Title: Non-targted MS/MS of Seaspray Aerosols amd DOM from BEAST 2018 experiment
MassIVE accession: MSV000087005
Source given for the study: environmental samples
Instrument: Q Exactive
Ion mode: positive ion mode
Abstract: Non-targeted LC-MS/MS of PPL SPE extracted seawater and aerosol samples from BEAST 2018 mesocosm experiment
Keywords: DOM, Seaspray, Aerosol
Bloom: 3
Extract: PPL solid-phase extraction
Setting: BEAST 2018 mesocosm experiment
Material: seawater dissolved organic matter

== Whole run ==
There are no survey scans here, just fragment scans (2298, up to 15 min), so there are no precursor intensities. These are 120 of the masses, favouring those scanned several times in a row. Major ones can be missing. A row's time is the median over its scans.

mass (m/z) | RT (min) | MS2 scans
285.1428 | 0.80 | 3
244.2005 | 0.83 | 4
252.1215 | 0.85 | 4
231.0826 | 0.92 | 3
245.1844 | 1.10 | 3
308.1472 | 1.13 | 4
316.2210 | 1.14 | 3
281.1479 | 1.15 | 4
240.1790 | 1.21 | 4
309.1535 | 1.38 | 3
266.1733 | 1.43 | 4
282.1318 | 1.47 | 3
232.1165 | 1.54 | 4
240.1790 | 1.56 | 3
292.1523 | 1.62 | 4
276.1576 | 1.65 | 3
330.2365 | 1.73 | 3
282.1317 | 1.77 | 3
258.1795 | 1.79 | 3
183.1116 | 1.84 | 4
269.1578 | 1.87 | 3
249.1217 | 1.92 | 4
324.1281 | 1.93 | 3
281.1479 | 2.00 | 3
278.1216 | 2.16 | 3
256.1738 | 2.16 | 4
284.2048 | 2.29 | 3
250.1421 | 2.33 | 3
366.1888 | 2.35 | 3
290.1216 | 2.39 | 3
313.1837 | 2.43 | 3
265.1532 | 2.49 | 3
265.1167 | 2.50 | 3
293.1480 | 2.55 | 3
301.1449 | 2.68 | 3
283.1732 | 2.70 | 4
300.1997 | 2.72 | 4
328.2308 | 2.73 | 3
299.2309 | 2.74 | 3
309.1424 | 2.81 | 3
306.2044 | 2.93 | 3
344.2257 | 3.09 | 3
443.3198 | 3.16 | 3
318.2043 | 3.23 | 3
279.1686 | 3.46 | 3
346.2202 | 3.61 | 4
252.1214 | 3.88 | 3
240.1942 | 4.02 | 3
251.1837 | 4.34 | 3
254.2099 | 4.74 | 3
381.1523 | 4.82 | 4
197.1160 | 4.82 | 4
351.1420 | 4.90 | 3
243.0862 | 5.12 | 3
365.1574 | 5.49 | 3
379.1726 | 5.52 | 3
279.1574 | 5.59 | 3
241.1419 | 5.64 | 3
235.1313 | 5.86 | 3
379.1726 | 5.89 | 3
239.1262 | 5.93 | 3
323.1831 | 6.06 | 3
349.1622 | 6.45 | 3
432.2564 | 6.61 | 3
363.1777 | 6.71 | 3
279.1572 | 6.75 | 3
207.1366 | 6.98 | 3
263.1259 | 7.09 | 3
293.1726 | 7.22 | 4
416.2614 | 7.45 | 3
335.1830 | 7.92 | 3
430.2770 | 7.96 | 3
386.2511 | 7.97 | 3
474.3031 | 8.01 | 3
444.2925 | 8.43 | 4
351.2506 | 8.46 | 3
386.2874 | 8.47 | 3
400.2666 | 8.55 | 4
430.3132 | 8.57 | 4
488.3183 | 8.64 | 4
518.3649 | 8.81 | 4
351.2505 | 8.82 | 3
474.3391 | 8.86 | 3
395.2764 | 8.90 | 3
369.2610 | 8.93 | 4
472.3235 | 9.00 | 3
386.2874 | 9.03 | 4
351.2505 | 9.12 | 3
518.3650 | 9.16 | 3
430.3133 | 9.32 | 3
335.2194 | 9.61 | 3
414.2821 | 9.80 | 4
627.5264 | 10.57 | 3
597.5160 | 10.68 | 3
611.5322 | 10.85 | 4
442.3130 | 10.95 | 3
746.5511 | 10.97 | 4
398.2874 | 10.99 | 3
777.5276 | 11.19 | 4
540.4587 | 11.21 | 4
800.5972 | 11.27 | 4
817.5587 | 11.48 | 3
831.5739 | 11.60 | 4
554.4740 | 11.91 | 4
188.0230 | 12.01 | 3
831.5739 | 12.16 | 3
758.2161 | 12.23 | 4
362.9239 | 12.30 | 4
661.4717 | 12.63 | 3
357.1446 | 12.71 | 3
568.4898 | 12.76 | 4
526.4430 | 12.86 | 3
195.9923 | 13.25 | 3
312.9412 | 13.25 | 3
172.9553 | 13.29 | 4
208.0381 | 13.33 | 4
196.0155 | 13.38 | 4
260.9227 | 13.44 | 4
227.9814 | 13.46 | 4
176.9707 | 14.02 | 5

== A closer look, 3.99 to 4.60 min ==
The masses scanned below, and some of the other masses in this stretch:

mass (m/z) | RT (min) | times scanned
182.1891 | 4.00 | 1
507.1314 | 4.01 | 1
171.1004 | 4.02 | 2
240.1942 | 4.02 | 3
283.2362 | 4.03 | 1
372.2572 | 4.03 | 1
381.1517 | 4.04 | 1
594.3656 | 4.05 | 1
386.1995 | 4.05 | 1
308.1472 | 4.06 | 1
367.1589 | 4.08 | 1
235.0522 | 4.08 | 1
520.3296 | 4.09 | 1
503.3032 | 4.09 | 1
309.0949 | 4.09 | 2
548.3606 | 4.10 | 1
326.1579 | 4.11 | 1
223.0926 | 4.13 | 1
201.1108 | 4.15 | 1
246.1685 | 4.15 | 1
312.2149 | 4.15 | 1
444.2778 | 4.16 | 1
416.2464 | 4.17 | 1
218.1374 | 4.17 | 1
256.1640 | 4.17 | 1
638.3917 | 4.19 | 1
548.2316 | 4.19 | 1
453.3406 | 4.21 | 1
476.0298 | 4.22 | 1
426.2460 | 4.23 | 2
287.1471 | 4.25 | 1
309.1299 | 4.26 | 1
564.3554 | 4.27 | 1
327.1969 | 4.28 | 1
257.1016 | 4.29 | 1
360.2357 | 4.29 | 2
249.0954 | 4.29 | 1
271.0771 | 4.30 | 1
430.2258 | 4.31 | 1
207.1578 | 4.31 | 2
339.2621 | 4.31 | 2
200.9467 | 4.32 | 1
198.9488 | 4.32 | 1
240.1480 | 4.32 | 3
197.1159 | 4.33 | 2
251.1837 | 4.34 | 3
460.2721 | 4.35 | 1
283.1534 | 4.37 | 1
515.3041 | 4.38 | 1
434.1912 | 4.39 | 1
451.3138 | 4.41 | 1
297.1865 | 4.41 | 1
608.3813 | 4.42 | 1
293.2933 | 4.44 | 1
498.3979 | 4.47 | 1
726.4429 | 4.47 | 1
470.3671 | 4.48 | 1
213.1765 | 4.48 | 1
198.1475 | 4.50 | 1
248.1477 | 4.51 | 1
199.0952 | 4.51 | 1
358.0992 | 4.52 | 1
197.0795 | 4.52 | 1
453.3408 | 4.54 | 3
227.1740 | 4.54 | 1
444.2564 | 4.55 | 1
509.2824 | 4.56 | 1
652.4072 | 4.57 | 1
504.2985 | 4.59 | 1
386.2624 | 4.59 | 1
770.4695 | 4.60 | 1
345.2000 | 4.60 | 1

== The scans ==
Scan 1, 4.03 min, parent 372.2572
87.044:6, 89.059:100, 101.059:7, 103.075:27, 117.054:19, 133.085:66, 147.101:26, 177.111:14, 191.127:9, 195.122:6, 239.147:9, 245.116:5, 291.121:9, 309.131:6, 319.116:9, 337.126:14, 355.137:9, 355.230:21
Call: C16H38NO8+; most likely C16H34O8 as [M+NH4]+. No structure assigned. Likely class: Organooxygen compounds.
Peak assignments: 355.230 C16H35O8+ loss of NH3; 239.147 C10H23O6+; 195.122 C8H19O5+; 191.127 C9H19O4+; 177.111 C8H17O4+; 147.101 C7H15O3+; 133.085 C6H13O3+; 117.054 C5H9O3+; 103.075 C5H11O2+; 101.059 C5H9O2+; 89.059 C4H9O2+; 87.044 C4H7O2+

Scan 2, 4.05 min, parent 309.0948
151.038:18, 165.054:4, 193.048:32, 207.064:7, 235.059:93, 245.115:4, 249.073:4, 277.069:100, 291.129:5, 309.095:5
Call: The ion is C15H17O7+.
Peak assignments: 309.095 C15H17O7+ precursor; 277.069 C14H13O6+ loss of CH4O; 249.073 C13H13O5+ loss of C2H4O2; 235.059 C12H11O5+ loss of C3H6O2; 207.064 C11H11O4+; 193.048 C10H9O4+; 165.054 C9H9O3+; 151.038 C8H7O3+

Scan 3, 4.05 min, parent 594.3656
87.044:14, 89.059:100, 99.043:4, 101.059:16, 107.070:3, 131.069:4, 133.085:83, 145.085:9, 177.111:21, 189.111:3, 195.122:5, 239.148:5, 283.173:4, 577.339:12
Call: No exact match. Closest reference: dodecaethylene glycol, OCCOCCOCCOCCOCCOCCOCCOCCOCCOCCOCCOCCO ([M+NH4]+ 564.3590), shifted by +30.0106 (+CH2O). Ion C25H56NO14+, neutral C25H52O14. The formula is firmer than the structure.
Peak assignments: 577.339 C25H53O14+ loss of NH3; 177.111 C8H17O4+; 133.085 C6H13O3+; 131.069 C6H11O3+; 89.059 C4H9O2+; 87.044 C4H7O2+

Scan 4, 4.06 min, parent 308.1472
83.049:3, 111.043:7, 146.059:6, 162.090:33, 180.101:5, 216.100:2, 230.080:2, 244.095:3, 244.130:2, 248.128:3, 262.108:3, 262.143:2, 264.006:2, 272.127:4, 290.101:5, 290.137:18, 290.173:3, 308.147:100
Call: The ion is C16H22NO5+.
Peak assignments: 308.147 C16H22NO5+ precursor; 290.137 C16H20NO4+ loss of H2O; 272.127 C16H18NO3+ loss of 2 H2O; 244.095 C14H14NO3+; 230.080 C13H12NO3+; 216.100 C13H14NO2+ loss of C3H8O3; 180.101 C10H14NO2+; 162.090 C10H12NO+; 146.059 C9H8NO+; 111.043 C6H7O2+; 83.049 C5H7O+

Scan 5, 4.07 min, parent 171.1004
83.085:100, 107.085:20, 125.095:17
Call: The ion is C9H15O3+.
Peak assignments: 125.095 C8H13O+ loss of CH2O2; 107.085 C8H11+ loss of CH2O2 + H2O; 83.085 C6H11+ loss of C3H4O3

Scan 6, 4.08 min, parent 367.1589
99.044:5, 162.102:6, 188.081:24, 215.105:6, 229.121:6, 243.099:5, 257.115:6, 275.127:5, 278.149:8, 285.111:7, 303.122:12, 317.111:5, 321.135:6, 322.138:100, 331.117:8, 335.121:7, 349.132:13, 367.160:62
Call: Neutral losses: CH3NO to 322.138. Low-mass fragments fit 162.102 C9H12N3+. Ranked ion formulas (unconfirmed): C16H23N4O6+, score 0.13. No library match.

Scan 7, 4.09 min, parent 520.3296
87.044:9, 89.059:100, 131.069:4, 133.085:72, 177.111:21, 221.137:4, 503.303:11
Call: [M+NH4]+, C22H46O12, OCCOCCOCCOCCOCCOCCOCCOCCOCCOCCOCCO, undecaethylene glycol [level 2] Isomers are not excluded.
Peak assignments: 503.303 C22H47O12+ loss of NH3; 221.137 C10H21O5+ (piece *CCOCCOCCOCCOCCO); 177.111 C8H17O4+ (piece *CCOCCOCCOCCO); 133.085 C6H13O3+ (piece *CCOCCOCCO); 131.069 C6H11O3+; 89.059 C4H9O2+ (piece *CCOCCO); 87.044 C4H7O2+

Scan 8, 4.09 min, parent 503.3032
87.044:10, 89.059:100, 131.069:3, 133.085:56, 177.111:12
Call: Appears at about the same time as scan 7, and together they fit one molecule, C22H46O12, as [M+NH4]+ there and [M+H]+ here. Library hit: undecaethylene glycol; C22H46O12; [M+H]+; OCCOCCOCCOCCOCCOCCOCCOCCOCCOCCOCCO.
Peak assignments: 177.111 C8H17O4+ (piece *CCOCCOCCOCCO); 133.085 C6H13O3+ (piece *CCOCCOCCO); 131.069 C6H11O3+; 89.059 C4H9O2+ (piece *CCOCCO); 87.044 C4H7O2+

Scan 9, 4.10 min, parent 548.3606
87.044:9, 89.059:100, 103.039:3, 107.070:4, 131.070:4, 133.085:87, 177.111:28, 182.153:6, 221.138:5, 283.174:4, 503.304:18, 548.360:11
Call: C24H54NO12+; most likely C24H50O12 as [M+NH4]+. No structure assigned. Likely class: Organooxygen compounds.
Peak assignments: 548.360 C24H54NO12+ precursor; 503.304 C22H47O12+ loss of C2H7N; 283.174 C12H27O7+; 182.153 C11H20NO+; 177.111 C8H17O4+; 133.085 C6H13O3+; 89.059 C4H9O2+; 87.044 C4H7O2+
Chance of each structure for C24H50O12 [M+NH4]+: CCOCCOCCOCCOCCOCCOCCOCCOCCOCCOCCOCCO (in silico) (13%); other (87%)

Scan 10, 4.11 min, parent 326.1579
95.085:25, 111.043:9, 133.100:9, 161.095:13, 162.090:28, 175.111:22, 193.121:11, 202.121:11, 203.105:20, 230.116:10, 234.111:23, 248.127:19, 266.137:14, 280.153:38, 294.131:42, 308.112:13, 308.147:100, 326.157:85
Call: C16H24NO6+; most likely C16H23NO6 as [M+H]+. No structure assigned.
Peak assignments: 326.157 C16H24NO6+ precursor; 308.147 C16H22NO5+ loss of H2O; 294.131 C15H20NO5+ loss of CH4O; 280.153 C15H22NO4+ loss of CH2O2; 266.137 C14H20NO4+ loss of C2H4O2; 248.127 C14H18NO3+ loss of C2H6O3; 234.111 C13H16NO3+ loss of C3H8O3; 230.116 C14H16NO2+; 203.105 C13H15O2+; 202.121 C13H16NO+; 193.121 C12H17O2+; 175.111 C12H15O+; 162.090 C10H12NO+; 161.095 C11H13O+; 133.100 C10H13+; 111.043 C6H7O2+; 95.085 C7H11+

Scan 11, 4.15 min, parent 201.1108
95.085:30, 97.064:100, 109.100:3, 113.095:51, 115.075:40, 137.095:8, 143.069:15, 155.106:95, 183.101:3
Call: C10H17O4+; most likely C10H16O4 as [M+H]+. No structure assigned.
Peak assignments: 155.106 C9H15O2+ loss of CH2O2; 143.069 C7H11O3+ loss of C3H6O; 137.095 C9H13O+ loss of CH2O2 + H2O; 115.075 C6H11O2+ loss of C4H6O2; 113.095 C7H13O+ loss of C3H4O3; 97.064 C6H9O+; 95.085 C7H11+

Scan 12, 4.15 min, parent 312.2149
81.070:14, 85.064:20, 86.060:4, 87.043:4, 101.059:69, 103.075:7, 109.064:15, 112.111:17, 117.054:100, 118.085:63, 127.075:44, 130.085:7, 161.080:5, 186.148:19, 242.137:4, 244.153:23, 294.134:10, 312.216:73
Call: The ion is C17H30NO4+.
Peak assignments: 312.216 C17H30NO4+ precursor; 244.153 C12H22NO4+ loss of C5H8; 186.148 C10H20NO2+; 161.080 C7H13O4+; 130.085 C6H12NO2+; 127.075 C7H11O2+; 118.085 C5H12NO2+; 117.054 C5H9O3+; 112.111 C7H14N+; 109.064 C7H9O+; 103.075 C5H11O2+; 101.059 C5H9O2+; 87.043 C4H7O2+; 85.064 C5H9O+; 81.070 C6H9+

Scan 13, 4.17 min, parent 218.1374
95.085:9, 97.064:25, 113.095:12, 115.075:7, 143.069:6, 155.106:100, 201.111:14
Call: Appears at about the same time as scan 11, and together they fit one molecule, C10H16O4, as [M+H]+ there and [M+NH4]+ here. The ion is then C10H20NO4+.
Peak assignments: 201.111 C10H17O4+ loss of NH3; 155.106 C9H15O2+ loss of CH5NO2; 143.069 C7H11O3+ loss of C3H9NO; 115.075 C6H11O2+; 113.095 C7H13O+; 97.064 C6H9O+; 95.085 C7H11+

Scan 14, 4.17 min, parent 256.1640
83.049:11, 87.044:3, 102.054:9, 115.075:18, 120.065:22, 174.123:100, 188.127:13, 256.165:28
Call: Formula only (level 4): C12H21N3O3, [M+H]+.
Peak assignments: 256.165 C12H22N3O3+ precursor; 188.127 C9H18NO3+ loss of C3H4N2; 174.123 C7H16N3O2+ loss of C5H6O; 120.065 C4H10NO3+; 115.075 C6H11O2+; 102.054 C4H8NO2+; 83.049 C5H7O+

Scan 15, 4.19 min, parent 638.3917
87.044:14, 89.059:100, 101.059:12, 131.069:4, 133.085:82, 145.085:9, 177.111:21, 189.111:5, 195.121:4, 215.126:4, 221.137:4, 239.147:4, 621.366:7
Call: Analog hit: HO-PEG13-OH | OCCOCCOCCOCCOCCOCCOCCOCCOCCOCCOCCOCCOCCO | [M+NH4]+ | delta +30.0106 | +CH2O. That gives C27H56O15 ([M+NH4]+). Treat the relationship as a lead only.
Peak assignments: 221.137 C10H21O5+; 177.111 C8H17O4+; 133.085 C6H13O3+; 89.059 C4H9O2+; 87.044 C4H7O2+

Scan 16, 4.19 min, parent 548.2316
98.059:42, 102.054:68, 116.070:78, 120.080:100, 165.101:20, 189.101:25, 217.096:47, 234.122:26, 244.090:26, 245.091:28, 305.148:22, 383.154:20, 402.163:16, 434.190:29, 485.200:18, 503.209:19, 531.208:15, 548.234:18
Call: C25H34N5O9+; most likely C25H33N5O9 as [M+H]+. No structure assigned.
Peak assignments: 548.234 C25H34N5O9+ precursor; 503.209 C24H31N4O8+ loss of CH3NO; 485.200 C24H29N4O7+ loss of CH5NO2; 434.190 C21H28N3O7+; 402.163 C20H24N3O6+; 383.154 C16H23N4O7+; 305.148 C16H21N2O4+; 245.091 C13H13N2O3+; 234.122 C12H16N3O2+; 217.096 C12H13N2O2+; 189.101 C11H13N2O+; 165.101 C9H13N2O+; 120.080 C8H10N+; 116.070 C5H10NO2+; 102.054 C4H8NO2+; 98.059 C5H8NO+

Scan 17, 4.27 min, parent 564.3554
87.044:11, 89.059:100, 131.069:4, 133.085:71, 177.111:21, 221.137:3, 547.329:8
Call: Level 2: dodecaethylene glycol | C24H50O13 | [M+NH4]+ | OCCOCCOCCOCCOCCOCCOCCOCCOCCOCCOCCOCCO.
Peak assignments: 547.329 C24H51O13+ loss of NH3; 221.137 C10H21O5+ (piece *CCOCCOCCOCCOCCO); 177.111 C8H17O4+ (piece *CCOCCOCCOCCO); 133.085 C6H13O3+ (piece *CCOCCOCCO); 131.069 C6H11O3+; 89.059 C4H9O2+ (piece *CCOCCO); 87.044 C4H7O2+

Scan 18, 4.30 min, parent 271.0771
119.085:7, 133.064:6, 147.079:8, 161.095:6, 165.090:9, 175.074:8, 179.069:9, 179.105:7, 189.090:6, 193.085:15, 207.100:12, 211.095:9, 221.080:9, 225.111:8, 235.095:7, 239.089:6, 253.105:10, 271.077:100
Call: The ion is C10H16NaO7+. Another ion of the same compound would help confirm this.

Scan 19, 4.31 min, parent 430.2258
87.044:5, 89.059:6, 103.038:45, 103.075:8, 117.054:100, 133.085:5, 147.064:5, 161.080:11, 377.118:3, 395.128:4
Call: [M+NH4]+ of C17H32O11, probably COC(=O)COCCOCCOCCOCCOCCOCCOCC(=O)O.
Peak assignments: 161.080 C7H13O4+ (piece *CCOCCOCC(=O)OC); 147.064 C6H11O4+; 133.085 C6H13O3+; 117.054 C5H9O3+ (piece *CCOCC(=O)OC); 103.075 C5H11O2+; 103.038 C4H7O3+; 89.059 C4H9O2+; 87.044 C4H7O2+
Chance of each structure for C17H32O11 [M+NH4]+: COC(=O)COCCOCCOCCOCCOCCOCCOCC(=O)O (73%); other (27%)

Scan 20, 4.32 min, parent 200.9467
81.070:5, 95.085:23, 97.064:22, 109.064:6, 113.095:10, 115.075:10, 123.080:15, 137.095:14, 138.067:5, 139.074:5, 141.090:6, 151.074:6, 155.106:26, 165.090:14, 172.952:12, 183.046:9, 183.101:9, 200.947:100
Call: Neutral losses: CO to 172.952. Formula: undetermined. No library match.

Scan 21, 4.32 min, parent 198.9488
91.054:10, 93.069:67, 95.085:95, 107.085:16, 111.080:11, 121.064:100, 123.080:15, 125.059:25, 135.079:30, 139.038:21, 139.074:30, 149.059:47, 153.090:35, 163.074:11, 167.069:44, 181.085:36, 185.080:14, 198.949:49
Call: Formula: undetermined. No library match.

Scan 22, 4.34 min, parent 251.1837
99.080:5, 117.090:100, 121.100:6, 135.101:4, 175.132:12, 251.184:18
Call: C12H27O5+; most likely C12H26O5 as [M+H]+. No structure assigned.
Peak assignments: 251.184 C12H27O5+ precursor; 175.132 C9H19O3+ loss of C3H8O2; 135.101 C6H15O3+; 121.100 C9H13+; 117.090 C6H13O2+; 99.080 C6H11O+

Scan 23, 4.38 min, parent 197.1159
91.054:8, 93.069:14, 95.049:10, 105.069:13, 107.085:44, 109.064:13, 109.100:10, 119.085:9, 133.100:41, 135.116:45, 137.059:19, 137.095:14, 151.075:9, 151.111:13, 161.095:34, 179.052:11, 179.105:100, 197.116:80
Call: C11H16O3, seen as [M+H]+. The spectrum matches Loliolide, CC1(C)CC(O)CC2(C)OC(=O)C=C12 (MSI level 2).
Peak assignments: 197.116 C11H17O3+ precursor; 179.105 C11H15O2+ loss of H2O; 161.095 C11H13O+ loss of 2 H2O; 151.111 C10H15O+ loss of CH2O2; 151.075 C9H11O2+ loss of C2H6O; 137.095 C9H13O+ loss of C2H4O2; 137.059 C8H9O2+ loss of C3H8O; 135.116 C10H15+ loss of CH2O3; 133.100 C10H13+ loss of CH2O2 + H2O; 119.085 C9H11+ loss of C2H6O3; 109.100 C8H13+ loss of C3H4O3; 109.064 C7H9O+ loss of C4H8O2; 107.085 C8H11+ loss of C3H6O3; 105.069 C8H9+ loss of C3H8O3; 95.049 C6H7O+; 93.069 C7H9+; 91.054 C7H7+

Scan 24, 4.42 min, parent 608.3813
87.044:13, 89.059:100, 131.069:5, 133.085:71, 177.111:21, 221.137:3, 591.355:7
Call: Level 3: C26H54O14 | [M+NH4]+ | HO-PEG13-OH or isomer | OCCOCCOCCOCCOCCOCCOCCOCCOCCOCCOCCOCCOCCO.
Peak assignments: 591.355 C26H55O14+ loss of NH3; 221.137 C10H21O5+; 177.111 C8H17O4+; 133.085 C6H13O3+; 89.059 C4H9O2+; 87.044 C4H7O2+

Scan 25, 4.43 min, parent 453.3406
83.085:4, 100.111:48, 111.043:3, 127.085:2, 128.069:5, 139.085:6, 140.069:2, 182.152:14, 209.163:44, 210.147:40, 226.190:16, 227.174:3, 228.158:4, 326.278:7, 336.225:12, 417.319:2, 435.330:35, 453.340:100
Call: The ion is C24H45N4O4+.
Peak assignments: 453.340 C24H45N4O4+ precursor; 435.330 C24H43N4O3+ loss of H2O; 417.319 C24H41N4O2+ loss of 2 H2O; 336.225 C18H30N3O3+; 326.278 C18H36N3O2+; 228.158 C12H22NO3+; 227.174 C12H23N2O2+; 226.190 C12H24N3O+; 210.147 C12H20NO2+; 209.163 C12H21N2O+; 182.152 C11H20NO+; 140.069 C7H10NO2+; 139.085 C7H11N2O+; 128.069 C6H10NO2+; 127.085 C6H11N2O+; 111.043 C6H7O2+; 100.111 C6H14N+; 83.085 C6H11+

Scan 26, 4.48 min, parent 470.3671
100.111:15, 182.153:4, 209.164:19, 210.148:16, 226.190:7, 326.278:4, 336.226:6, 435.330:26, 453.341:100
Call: Tentatively O=C1CCCCC(=O)NCCCCCCNC(=O)CCCCC(=O)NCCCCCCN1 (C24H44N4O4, [M+NH4]+).
Peak assignments: 453.341 C24H45N4O4+ loss of NH3; 435.330 C24H43N4O3+ loss of H2O + NH3; 226.190 C12H24N3O+; 210.148 C12H20NO2+; 209.164 C12H21N2O+; 100.111 C6H14N+
Chance of each structure for C24H44N4O4 [M+NH4]+: O=C1CCCCC(=O)NCCCCCCNC(=O)CCCCC(=O)NCCCCCCN1 (68%); other (32%)

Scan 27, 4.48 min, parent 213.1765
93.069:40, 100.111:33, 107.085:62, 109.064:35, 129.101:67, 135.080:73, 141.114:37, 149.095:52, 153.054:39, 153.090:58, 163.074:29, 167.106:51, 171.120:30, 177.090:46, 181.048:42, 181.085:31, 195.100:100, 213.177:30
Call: Formula: undetermined. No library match.

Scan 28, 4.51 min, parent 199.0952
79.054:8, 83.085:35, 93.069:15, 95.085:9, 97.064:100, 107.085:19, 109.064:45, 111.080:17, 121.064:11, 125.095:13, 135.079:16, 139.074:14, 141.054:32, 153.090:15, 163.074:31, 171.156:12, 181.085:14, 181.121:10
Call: The ion is C10H15O4+.
Peak assignments: 181.085 C10H13O3+ loss of H2O; 163.074 C10H11O2+ loss of 2 H2O; 153.090 C9H13O2+ loss of CH2O2; 141.054 C7H9O3+ loss of C3H6O; 139.074 C8H11O2+ loss of C2H4O2; 135.079 C9H11O+ loss of CH2O2 + H2O; 125.095 C8H13O+ loss of C2H2O3; 121.064 C8H9O+ loss of C2H6O3; 111.080 C7H11O+ loss of C3H4O3; 109.064 C7H9O+ loss of C3H6O3; 107.085 C8H11+ loss of C2H4O4; 97.064 C6H9O+; 95.085 C7H11+; 93.069 C7H9+; 83.085 C6H11+; 79.054 C6H7+

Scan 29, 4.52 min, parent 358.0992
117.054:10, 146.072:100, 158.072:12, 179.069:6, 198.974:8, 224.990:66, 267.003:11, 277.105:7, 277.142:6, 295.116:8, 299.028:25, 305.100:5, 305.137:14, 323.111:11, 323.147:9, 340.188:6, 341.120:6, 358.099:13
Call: Likely metal adduct ion.

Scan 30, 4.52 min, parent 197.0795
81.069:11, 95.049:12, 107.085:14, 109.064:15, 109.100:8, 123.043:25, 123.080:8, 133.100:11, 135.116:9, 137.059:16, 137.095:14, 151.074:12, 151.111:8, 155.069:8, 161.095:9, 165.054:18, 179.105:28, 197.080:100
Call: The ion is C10H13O4+.
Peak assignments: 197.080 C10H13O4+ precursor; 165.054 C9H9O3+ loss of CH4O; 155.069 C8H11O3+ loss of C2H2O; 151.074 C9H11O2+ loss of CH2O2; 137.059 C8H9O2+ loss of C2H4O2; 123.080 C8H11O+ loss of C2H2O3; 123.043 C7H7O2+ loss of C3H6O2; 109.100 C8H13+ loss of C2O4; 109.064 C7H9O+ loss of C3H4O3; 107.085 C8H11+ loss of C2H2O4; 95.049 C6H7O+; 81.069 C6H9+

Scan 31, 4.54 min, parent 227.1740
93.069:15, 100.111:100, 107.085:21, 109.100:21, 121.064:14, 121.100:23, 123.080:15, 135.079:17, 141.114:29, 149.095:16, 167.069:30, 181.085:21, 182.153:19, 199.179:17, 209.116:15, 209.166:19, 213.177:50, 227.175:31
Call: Best ion formula, uncertain: C12H23N2O2+.
Peak assignments: 227.175 C12H23N2O2+ precursor; 199.179 C11H23N2O+ loss of CO; 182.153 C11H20NO+ loss of CH3NO; 149.095 C10H13O+; 135.079 C9H11O+; 123.080 C8H11O+; 121.100 C9H13+; 121.064 C8H9O+; 109.100 C8H13+; 107.085 C8H11+; 100.111 C6H14N+; 93.069 C7H9+
Chance of each structure for C12H22N2O2 [M+H]+: 1,8-diazacyclotetradecane-2,7-dione, O=C1CCCCC(=O)NCCCCCCN1 (15%); other (85%)

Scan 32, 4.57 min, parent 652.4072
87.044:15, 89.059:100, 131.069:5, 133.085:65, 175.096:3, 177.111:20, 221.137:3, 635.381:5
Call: Formula C28H58O15, ion [M+NH4]+. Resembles HO-PEG14-OH (C(COCCOCCOCCO)OCCOCCOCCOCCOCCOCCOCCOCCOCCOCCO) but not peak for peak; possibly an isomer.
Peak assignments: 221.137 C10H21O5+; 177.111 C8H17O4+; 175.096 C8H15O4+; 133.085 C6H13O3+; 131.069 C6H11O3+; 89.059 C4H9O2+; 87.044 C4H7O2+

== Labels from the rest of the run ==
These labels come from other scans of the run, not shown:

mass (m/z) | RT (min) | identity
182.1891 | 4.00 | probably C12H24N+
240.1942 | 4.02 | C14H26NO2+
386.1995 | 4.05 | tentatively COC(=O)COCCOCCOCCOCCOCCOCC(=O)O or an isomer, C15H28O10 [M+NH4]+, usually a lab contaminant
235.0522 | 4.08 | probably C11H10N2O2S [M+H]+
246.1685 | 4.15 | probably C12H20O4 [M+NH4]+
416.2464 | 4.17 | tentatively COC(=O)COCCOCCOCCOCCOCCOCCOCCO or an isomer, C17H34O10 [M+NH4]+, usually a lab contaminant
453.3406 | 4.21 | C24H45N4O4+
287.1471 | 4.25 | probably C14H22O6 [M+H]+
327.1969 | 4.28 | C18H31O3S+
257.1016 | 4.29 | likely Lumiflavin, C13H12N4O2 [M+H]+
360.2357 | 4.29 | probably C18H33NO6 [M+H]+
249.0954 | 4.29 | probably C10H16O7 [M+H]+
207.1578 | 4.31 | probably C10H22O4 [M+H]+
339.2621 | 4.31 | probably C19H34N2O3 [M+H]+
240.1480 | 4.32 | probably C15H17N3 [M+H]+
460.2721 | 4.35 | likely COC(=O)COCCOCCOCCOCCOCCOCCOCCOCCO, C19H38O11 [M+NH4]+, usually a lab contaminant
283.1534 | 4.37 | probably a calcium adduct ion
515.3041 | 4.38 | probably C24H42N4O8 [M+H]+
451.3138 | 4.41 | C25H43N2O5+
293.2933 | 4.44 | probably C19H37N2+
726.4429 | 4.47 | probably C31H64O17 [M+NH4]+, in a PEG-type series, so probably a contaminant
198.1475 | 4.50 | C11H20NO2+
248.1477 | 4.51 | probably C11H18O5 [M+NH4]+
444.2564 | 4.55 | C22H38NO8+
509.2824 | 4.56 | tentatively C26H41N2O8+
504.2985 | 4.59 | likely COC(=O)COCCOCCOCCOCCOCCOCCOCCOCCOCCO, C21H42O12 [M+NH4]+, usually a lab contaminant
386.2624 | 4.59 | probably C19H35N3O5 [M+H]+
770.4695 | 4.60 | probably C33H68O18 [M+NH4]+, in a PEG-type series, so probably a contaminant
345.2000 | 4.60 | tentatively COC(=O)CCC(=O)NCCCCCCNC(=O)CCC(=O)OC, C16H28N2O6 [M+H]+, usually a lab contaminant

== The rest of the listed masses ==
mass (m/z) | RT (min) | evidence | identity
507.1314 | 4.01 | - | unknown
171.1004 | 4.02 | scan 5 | C9H15O3+
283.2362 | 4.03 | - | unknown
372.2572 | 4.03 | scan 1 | probably C16H34O8 [M+NH4]+
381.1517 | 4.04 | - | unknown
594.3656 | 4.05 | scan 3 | probably C25H52O14 [M+NH4]+, in a PEG-type series, so probably a contaminant
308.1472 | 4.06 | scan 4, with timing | probably [M+H-H2O]+ of the molecule that gives 326.1579 (C16H23NO6)
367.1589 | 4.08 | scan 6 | unknown
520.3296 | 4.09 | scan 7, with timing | probably [M+NH4]+ of the molecule that gives 503.3032 (putatively undecaethylene glycol), usually a lab contaminant
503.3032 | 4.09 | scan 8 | putatively undecaethylene glycol, C22H46O12 [M+H]+, usually a lab contaminant
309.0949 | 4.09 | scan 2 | C15H17O7+
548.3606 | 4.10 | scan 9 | probably C24H50O12 [M+NH4]+, in a PEG-type series, so probably a contaminant
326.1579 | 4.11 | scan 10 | probably C16H23NO6 [M+H]+
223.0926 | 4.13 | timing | probably [M+Na]+ of the molecule that gives 201.1108 (C10H16O4)
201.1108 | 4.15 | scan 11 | probably C10H16O4 [M+H]+
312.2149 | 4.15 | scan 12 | C17H30NO4+
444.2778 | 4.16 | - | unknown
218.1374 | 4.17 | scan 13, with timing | probably [M+NH4]+ of the molecule that gives 201.1108 (C10H16O4)
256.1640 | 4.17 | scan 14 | probably C12H21N3O3 [M+H]+
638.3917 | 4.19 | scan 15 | probably C27H56O15 [M+NH4]+, in a PEG-type series, so probably a contaminant
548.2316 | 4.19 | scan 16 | probably C25H33N5O9 [M+H]+
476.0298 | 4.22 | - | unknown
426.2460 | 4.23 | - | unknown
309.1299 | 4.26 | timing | probably [M+Na]+ of the molecule that gives 287.1471 (C14H22O6)
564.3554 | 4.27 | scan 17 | putatively dodecaethylene glycol, C24H50O13 [M+NH4]+, usually a lab contaminant
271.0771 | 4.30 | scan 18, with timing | probably [M+Na]+ of the molecule that gives 249.0954 (C10H16O7)
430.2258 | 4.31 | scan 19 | likely COC(=O)COCCOCCOCCOCCOCCOCCOCC(=O)O, C17H32O11 [M+NH4]+, usually a lab contaminant
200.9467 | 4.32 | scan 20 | unknown
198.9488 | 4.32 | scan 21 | unknown
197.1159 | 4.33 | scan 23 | putatively Loliolide, C11H16O3 [M+H]+
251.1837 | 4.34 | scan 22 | probably C12H26O5 [M+H]+
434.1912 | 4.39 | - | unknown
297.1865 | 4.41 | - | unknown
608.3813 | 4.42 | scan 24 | tentatively HO-PEG13-OH or an isomer, C26H54O14 [M+NH4]+, usually a lab contaminant
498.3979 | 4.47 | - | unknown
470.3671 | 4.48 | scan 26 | tentatively O=C1CCCCC(=O)NCCCCCCNC(=O)CCCCC(=O)NCCCCCCN1, C24H44N4O4 [M+NH4]+, usually a lab contaminant
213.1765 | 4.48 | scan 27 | unknown
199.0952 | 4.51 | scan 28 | C10H15O4+
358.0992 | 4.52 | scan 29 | probably a metal adduct ion
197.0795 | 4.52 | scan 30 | C10H13O4+
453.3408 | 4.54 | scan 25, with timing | probably [M+H]+ of the molecule that gives 470.3671 (tentatively O=C1CCCCC(=O)NCCCCCCNC(=O)CCCCC(=O)NCCCCCCN1), usually a lab contaminant
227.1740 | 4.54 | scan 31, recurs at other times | tentatively C12H23N2O2+ (perhaps background, or a peak's tail)
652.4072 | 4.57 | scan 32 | tentatively HO-PEG14-OH or an isomer, C28H58O15 [M+NH4]+, usually a lab contaminant

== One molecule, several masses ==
- At 4.09 min, 2 masses probably come from one molecule, putatively undecaethylene glycol (C22H46O12), usually a lab contaminant: 503.3032 [M+H]+ and 520.3296 [M+NH4]+.
- At 4.11 min, 2 masses probably come from one molecule, C16H23NO6: 326.1579 [M+H]+ and 308.1472 [M+H-H2O]+.
- At 4.15 min, 3 masses probably come from one molecule, C10H16O4: 201.1108 [M+H]+, 223.0926 [M+Na]+ and 218.1374 [M+NH4]+.
- At 4.25 min, 2 masses probably come from one molecule, C14H22O6: 287.1471 [M+H]+ and 309.1299 [M+Na]+.
- At 4.29 min, 2 masses probably come from one molecule, C10H16O7: 249.0954 [M+H]+ and 271.0771 [M+Na]+.
- At 4.48 min, 2 masses probably come from one molecule, tentatively O=C1CCCCC(=O)NCCCCCCNC(=O)CCCCC(=O)NCCCCCCN1 (C24H44N4O4), usually a lab contaminant: 470.3671 [M+NH4]+ and 453.3408 [M+H]+.